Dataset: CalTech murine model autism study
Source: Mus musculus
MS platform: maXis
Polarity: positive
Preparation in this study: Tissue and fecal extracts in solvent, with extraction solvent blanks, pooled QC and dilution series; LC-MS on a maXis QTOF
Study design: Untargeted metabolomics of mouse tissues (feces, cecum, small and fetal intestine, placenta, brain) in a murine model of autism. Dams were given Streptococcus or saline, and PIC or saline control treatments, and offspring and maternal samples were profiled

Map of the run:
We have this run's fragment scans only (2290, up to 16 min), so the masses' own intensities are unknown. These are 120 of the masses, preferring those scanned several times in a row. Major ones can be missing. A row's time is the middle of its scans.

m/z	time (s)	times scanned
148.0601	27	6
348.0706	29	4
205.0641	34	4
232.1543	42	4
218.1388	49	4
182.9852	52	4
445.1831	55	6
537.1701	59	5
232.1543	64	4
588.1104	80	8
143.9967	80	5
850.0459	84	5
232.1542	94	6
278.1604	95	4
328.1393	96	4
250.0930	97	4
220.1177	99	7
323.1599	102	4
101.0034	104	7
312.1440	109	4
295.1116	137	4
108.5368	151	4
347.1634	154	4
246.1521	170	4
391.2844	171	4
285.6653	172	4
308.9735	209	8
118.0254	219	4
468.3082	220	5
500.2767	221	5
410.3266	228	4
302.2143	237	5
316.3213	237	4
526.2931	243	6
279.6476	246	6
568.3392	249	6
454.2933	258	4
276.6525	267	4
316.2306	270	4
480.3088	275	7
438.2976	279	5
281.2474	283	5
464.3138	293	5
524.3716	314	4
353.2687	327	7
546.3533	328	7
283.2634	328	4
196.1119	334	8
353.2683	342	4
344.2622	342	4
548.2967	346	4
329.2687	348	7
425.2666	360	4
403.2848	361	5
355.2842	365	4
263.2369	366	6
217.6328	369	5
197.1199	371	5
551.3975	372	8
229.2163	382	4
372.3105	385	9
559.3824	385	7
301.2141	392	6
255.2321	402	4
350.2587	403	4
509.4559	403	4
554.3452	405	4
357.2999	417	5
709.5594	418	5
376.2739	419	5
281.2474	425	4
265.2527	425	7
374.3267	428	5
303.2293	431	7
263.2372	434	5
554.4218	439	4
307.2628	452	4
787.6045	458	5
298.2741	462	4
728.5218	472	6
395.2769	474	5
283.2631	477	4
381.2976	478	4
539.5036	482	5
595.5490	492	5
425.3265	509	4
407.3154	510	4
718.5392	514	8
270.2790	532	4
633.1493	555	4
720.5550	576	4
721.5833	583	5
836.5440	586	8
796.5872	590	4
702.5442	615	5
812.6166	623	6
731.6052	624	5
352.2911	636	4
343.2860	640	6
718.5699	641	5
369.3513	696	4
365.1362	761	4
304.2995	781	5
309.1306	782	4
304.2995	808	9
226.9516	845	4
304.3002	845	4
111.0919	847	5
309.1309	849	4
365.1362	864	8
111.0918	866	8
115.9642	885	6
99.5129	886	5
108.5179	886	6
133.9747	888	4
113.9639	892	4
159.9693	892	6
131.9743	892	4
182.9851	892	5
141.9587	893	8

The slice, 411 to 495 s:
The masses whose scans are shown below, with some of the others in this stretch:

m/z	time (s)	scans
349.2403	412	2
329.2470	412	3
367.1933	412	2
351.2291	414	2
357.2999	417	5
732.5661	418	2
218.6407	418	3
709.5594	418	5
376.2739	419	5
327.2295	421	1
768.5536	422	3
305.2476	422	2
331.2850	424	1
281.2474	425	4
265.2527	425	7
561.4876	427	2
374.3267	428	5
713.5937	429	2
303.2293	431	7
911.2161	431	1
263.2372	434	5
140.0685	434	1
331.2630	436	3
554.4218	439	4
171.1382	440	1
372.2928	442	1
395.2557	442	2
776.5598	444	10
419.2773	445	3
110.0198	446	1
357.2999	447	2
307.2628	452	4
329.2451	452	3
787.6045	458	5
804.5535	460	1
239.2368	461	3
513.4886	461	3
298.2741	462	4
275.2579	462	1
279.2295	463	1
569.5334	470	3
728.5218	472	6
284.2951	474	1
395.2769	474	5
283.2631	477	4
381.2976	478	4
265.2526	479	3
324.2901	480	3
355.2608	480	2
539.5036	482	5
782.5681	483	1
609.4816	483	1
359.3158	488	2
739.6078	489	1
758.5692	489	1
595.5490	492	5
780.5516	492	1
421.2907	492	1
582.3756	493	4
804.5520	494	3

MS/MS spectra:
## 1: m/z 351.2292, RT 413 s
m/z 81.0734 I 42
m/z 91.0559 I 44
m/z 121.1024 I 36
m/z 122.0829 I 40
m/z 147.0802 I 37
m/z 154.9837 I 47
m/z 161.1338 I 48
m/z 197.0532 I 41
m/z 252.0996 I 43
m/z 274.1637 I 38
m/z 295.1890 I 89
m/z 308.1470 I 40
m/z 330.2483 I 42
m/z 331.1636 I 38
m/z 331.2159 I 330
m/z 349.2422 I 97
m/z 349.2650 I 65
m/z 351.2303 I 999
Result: Composition C22H32NaO2+; not identified further. Another ion of the same compound would help confirm this.

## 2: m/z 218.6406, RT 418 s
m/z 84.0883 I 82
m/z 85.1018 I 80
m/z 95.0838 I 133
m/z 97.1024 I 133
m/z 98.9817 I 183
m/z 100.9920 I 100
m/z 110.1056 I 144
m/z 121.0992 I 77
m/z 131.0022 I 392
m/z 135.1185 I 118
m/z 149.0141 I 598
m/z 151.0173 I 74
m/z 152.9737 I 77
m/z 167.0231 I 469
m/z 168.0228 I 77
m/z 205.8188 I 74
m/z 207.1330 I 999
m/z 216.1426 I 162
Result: Not annotated.

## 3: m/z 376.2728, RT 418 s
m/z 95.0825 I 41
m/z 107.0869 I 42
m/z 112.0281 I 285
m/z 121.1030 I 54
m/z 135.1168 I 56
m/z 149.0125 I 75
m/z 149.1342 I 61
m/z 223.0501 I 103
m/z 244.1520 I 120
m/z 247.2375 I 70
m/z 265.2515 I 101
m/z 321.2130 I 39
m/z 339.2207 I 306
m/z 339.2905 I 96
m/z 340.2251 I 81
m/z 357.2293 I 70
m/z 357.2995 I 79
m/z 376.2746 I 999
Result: Low-mass fragments fit 135.1168 C10H15+.

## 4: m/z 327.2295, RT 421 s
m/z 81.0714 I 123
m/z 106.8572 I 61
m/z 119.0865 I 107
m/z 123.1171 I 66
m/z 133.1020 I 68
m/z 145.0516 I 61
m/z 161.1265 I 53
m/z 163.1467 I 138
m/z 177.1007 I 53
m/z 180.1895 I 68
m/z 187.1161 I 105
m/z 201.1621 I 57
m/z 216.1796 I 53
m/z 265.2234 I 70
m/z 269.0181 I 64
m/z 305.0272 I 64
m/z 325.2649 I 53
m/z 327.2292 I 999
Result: Ion formula probably C20H32NaO2+.

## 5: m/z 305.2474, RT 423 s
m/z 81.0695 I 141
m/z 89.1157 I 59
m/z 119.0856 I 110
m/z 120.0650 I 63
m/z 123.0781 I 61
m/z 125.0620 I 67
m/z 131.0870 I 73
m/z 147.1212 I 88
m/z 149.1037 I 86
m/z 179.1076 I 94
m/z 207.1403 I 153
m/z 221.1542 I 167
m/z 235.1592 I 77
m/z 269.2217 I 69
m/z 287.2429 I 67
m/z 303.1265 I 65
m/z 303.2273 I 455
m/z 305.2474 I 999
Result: Composition C20H33O2+; not identified further.

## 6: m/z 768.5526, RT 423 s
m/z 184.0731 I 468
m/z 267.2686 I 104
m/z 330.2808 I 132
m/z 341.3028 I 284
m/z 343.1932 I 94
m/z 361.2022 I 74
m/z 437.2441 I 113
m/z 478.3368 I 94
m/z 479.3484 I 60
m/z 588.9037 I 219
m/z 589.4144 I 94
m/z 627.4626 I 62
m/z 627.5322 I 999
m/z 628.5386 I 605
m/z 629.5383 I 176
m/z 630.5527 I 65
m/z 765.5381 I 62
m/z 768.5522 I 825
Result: Composition C43H79NO8P+; not identified further.

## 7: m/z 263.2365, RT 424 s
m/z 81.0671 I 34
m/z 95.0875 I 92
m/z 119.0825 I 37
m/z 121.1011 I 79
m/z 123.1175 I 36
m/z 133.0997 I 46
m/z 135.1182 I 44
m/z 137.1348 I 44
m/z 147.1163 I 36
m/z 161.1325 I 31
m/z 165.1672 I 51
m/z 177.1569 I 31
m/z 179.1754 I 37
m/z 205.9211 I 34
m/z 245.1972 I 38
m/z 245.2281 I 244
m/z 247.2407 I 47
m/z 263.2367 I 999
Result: Composition C18H31O+; not identified further. May be an in-source fragment.

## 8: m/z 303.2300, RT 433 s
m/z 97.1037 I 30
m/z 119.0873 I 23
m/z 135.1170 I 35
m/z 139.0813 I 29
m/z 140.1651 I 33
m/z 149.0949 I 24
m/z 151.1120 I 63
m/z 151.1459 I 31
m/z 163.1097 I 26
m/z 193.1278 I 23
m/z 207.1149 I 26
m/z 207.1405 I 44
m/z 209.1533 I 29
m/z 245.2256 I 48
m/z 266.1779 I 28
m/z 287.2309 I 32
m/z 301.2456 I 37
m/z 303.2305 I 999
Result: Ion formula probably C18H32NaO2+. A better scan would help confirm this.

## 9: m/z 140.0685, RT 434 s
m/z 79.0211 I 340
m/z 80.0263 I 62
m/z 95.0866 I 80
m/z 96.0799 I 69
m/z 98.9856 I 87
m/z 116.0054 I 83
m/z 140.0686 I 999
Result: Ion formula probably C5H11NNaO2+. Another ion of the same compound would help confirm this.

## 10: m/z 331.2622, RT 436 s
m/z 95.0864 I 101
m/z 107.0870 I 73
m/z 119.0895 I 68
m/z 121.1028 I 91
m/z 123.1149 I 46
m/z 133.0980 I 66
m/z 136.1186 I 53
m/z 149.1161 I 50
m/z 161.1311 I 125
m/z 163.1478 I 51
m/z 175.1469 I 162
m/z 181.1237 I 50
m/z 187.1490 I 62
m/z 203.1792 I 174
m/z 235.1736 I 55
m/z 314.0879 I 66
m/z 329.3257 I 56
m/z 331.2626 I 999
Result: Composition C22H35O2+; not identified further.

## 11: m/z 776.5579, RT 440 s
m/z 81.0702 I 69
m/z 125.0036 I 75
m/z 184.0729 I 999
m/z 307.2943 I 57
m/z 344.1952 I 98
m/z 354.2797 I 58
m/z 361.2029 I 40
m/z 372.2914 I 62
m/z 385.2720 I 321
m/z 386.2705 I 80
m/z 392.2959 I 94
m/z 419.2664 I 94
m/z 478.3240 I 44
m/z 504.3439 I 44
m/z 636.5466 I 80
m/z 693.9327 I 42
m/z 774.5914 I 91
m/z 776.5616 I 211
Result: Ion formula probably C45H79NO7P+. Estimated probability 0.74. Class: Glycerophospholipids.
Peak formulas, by exact mass: 81.0702 C6H9+ | 184.0729 C5H15NO4P+ | 354.2797 C24H36NO+ | 372.2914 C24H38NO2+ | 385.2720 C18H42O6P+ | 386.2705 C24H36NO3+ | 392.2959 C27H38NO+ | 504.3439 C26H51NO6P+ | 776.5616 precursor

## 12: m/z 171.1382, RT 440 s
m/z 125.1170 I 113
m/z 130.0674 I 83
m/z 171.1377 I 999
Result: Ion formula probably C10H19O2+. A better scan would help confirm this.

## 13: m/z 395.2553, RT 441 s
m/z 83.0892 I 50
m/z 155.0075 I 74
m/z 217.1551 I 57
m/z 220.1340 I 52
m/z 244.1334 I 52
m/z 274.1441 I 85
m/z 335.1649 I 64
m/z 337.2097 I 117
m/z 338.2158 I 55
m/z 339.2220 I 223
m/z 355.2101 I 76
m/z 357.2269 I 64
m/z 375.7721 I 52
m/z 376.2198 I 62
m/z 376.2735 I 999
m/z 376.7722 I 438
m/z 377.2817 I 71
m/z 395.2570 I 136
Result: Ion formula probably C24H36NaO3+. Another ion of the same compound would help confirm this. Much of the strong signal is not assigned to this ion.

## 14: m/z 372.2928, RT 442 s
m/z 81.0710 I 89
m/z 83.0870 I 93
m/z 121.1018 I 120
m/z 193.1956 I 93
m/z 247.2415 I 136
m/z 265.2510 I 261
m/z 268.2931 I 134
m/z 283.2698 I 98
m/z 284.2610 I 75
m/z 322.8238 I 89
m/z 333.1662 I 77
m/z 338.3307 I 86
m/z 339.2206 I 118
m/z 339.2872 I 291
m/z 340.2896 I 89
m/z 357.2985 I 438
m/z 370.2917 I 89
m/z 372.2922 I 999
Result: Ion formula probably C21H42NO2S+. This spectrum alone may not be enough to confirm it.

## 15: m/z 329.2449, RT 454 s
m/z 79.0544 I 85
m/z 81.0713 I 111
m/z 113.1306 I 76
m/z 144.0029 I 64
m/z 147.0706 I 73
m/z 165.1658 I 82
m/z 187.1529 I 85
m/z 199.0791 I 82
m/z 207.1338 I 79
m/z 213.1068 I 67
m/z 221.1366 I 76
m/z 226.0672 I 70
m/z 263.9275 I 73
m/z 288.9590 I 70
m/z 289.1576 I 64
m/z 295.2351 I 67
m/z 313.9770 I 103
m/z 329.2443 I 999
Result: Composition C20H34NaO2+; not identified further. Another ion of the same compound would help confirm this.

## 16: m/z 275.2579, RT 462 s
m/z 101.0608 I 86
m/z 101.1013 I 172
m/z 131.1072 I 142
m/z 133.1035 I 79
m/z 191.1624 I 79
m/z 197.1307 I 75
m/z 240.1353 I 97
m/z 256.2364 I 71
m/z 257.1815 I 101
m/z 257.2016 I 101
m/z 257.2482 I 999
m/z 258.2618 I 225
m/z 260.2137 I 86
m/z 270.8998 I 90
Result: Ion formula probably C16H35O3+. May be an in-source fragment. Estimated probability 0.74.
Peak formulas, by exact mass: 101.0608 C5H9O2+ | 131.1072 C7H15O2+ (loss of C9H20O) | 257.2482 C16H33O2+ (loss of H2O)

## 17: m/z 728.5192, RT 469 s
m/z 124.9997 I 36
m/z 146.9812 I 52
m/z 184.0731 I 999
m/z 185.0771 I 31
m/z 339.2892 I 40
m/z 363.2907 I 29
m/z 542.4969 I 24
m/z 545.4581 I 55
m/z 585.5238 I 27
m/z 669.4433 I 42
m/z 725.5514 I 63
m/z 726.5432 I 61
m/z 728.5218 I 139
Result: Likely formula C40H74NO8P ([M+H]+, ion C40H75NO8P+). Estimated probability 0.88. Class: Glycerophospholipids.
Peak formulas, by exact mass: 184.0731 C5H15NO4P+ | 545.4581 C35H61O4+ (loss of C5H14NO4P) | 728.5218 precursor

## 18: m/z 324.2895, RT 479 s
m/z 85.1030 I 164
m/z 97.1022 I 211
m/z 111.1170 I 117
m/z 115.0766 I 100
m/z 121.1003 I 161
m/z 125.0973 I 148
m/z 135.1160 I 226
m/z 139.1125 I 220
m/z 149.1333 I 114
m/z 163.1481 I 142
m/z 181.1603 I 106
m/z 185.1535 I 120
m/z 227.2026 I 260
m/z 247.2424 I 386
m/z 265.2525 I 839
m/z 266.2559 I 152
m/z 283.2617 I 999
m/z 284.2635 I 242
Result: Ion formula probably C20H38NO2+. A better scan would help confirm this.

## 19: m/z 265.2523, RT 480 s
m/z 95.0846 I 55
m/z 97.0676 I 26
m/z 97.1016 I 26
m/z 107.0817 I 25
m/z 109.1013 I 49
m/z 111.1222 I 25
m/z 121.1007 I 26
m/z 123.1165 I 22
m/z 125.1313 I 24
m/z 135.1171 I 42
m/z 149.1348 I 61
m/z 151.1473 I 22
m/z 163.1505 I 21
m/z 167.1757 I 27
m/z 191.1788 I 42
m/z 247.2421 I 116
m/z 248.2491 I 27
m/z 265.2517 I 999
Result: Precursor loses H2O to 247.2421. Low-mass fragments fit 135.1171 C10H15+, 123.1165 C9H15+, 121.1007 C9H13+, 109.1013 C8H13+, 97.1016 C7H13+.

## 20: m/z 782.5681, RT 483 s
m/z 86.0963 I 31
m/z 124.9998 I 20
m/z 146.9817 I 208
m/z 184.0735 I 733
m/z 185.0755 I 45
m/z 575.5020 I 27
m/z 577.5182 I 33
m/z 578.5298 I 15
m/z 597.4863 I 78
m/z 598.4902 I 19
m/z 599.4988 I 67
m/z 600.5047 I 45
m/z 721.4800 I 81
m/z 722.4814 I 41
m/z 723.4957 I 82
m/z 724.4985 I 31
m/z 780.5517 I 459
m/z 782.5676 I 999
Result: Ion formula probably C42H82NNaO8P+. Estimated probability 0.86. Class: Glycerophospholipids.
Peak formulas, by exact mass: 86.0963 C5H12N+ | 146.9817 C2H5NaO4P+ | 723.4957 C39H73NaO8P+ (loss of C3H9N) | 782.5676 precursor

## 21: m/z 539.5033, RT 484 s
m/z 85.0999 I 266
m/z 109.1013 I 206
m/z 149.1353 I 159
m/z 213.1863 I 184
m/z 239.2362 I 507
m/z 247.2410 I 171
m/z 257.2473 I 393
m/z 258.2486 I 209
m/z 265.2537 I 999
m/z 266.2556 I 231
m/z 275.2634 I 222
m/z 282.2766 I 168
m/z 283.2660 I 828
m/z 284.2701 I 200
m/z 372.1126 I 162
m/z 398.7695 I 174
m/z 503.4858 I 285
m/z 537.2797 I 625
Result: Ion formula probably C34H67O4+.

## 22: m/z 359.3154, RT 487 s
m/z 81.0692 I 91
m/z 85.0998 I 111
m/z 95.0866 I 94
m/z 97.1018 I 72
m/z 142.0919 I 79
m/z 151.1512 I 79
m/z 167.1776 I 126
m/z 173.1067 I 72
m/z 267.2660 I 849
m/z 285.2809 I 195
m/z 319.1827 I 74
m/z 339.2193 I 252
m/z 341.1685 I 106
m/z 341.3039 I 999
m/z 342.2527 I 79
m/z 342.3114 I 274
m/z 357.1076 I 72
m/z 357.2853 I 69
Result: Composition C21H43O4+; not identified further.

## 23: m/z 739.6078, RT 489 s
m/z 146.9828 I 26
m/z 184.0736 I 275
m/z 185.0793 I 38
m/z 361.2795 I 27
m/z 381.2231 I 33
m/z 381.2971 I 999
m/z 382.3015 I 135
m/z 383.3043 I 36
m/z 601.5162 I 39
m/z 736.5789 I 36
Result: Ion formula probably C42H84NaO8+. Another ion of the same compound would help confirm this. Estimated probability 0.84.
Peak formulas, by exact mass: 381.2971 C21H42NaO4+

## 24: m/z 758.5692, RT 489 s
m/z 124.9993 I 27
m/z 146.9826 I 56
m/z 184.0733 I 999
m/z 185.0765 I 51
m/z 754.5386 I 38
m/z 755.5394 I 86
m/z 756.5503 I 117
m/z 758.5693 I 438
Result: Tentatively the lipid PC 34:2 (C42H80NO8P, [M+H]+). Estimated probability 0.52.
Peak formulas, by exact mass: 184.0733 C5H15NO4P+ | 758.5693 precursor

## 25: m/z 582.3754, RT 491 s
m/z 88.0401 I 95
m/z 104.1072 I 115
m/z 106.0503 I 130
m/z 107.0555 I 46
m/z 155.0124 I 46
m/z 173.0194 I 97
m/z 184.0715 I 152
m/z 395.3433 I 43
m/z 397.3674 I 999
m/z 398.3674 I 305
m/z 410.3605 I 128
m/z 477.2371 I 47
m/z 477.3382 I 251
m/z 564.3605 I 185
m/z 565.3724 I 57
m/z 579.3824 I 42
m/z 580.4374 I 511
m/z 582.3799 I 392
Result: Tentatively the lipid LPS 22:0 (C28H56NO9P, [M+H]+). Estimated probability 0.69.
Peak formulas, by exact mass: 88.0401 C3H6NO2+ | 104.1072 C5H14NO+ | 106.0503 C3H8NO3+ | 397.3674 C25H49O3+ (loss of C3H8NO6P) | 582.3799 precursor

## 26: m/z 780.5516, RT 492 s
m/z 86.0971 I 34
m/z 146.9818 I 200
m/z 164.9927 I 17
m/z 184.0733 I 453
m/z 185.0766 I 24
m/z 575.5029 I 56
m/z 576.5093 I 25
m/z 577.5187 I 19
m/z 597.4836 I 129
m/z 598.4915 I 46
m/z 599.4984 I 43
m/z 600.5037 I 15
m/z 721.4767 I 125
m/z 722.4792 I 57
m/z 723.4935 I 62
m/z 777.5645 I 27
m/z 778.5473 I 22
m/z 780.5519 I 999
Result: Comes out with scan 24, and together they fit one molecule, C42H80NO8P, as [M+H]+ there and [M+Na]+ here. So this ion is probably C42H80NNaO8P+.
Peak formulas, by exact mass: 86.0971 C5H12N+ | 146.9818 C2H5NaO4P+ | 721.4767 C39H71NaO8P+ (loss of C3H9N) | 723.4935 C39H73NaO8P+ (loss of C3H7N)

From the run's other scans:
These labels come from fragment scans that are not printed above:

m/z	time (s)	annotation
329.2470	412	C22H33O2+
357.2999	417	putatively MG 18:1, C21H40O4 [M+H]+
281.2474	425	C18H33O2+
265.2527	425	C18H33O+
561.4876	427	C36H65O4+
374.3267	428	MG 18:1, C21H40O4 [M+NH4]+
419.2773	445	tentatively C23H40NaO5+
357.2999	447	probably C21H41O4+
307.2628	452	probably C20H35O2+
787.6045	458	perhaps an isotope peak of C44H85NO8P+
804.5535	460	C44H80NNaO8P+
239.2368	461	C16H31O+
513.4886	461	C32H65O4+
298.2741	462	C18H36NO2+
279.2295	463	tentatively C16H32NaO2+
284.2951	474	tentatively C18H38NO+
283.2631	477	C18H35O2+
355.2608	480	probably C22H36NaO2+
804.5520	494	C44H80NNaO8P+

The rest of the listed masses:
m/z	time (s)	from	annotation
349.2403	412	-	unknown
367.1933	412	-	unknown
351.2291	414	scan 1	probably C22H32NaO2+
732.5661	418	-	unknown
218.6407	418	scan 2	unknown
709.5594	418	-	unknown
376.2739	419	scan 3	unknown
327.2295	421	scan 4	tentatively C20H32NaO2+
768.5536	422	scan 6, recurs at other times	probably C43H79NO8P+ (perhaps background, or a peak's tail)
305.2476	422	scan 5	probably C20H33O2+
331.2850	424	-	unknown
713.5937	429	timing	probably [2M+H]+ of the molecule that gives 374.3267 (MG 18:1)
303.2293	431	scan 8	tentatively C18H32NaO2+
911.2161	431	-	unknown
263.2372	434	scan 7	probably C18H31O+
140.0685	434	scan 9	tentatively C5H11NNaO2+
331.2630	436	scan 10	probably C22H35O2+
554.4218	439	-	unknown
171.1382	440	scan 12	tentatively C10H19O2+
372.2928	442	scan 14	tentatively C21H42NO2S+
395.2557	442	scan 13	tentatively C24H36NaO3+ (the spectrum may be mixed)
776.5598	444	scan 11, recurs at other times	tentatively C45H79NO7P+ (perhaps background, or a peak's tail)
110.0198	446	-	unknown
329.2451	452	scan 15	probably C20H34NaO2+
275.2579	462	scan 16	tentatively C16H35O3+
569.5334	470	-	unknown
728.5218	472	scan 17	probably C40H74NO8P [M+H]+
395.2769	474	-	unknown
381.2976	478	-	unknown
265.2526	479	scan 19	unknown
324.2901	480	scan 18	tentatively C20H38NO2+
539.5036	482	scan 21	tentatively C34H67O4+
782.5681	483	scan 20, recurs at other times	tentatively C42H82NNaO8P+ (perhaps background, or a peak's tail)
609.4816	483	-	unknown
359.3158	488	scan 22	probably C21H43O4+
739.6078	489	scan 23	tentatively C42H84NaO8+
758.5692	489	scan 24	tentatively PC 34:2, C42H80NO8P [M+H]+
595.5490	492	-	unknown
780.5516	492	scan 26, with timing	probably [M+Na]+ of the molecule that gives 758.5692 (tentatively PC 34:2)
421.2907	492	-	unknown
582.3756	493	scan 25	tentatively LPS 22:0, C28H56NO9P [M+H]+

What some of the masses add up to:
- At 428 s, 2 masses probably come from one molecule, MG 18:1 (C21H40O4): 374.3267 [M+NH4]+ and 713.5937 [2M+H]+.
- At 489 s, 2 masses probably come from one molecule, tentatively PC 34:2 (C42H80NO8P): 758.5692 [M+H]+ and 780.5516 [M+Na]+.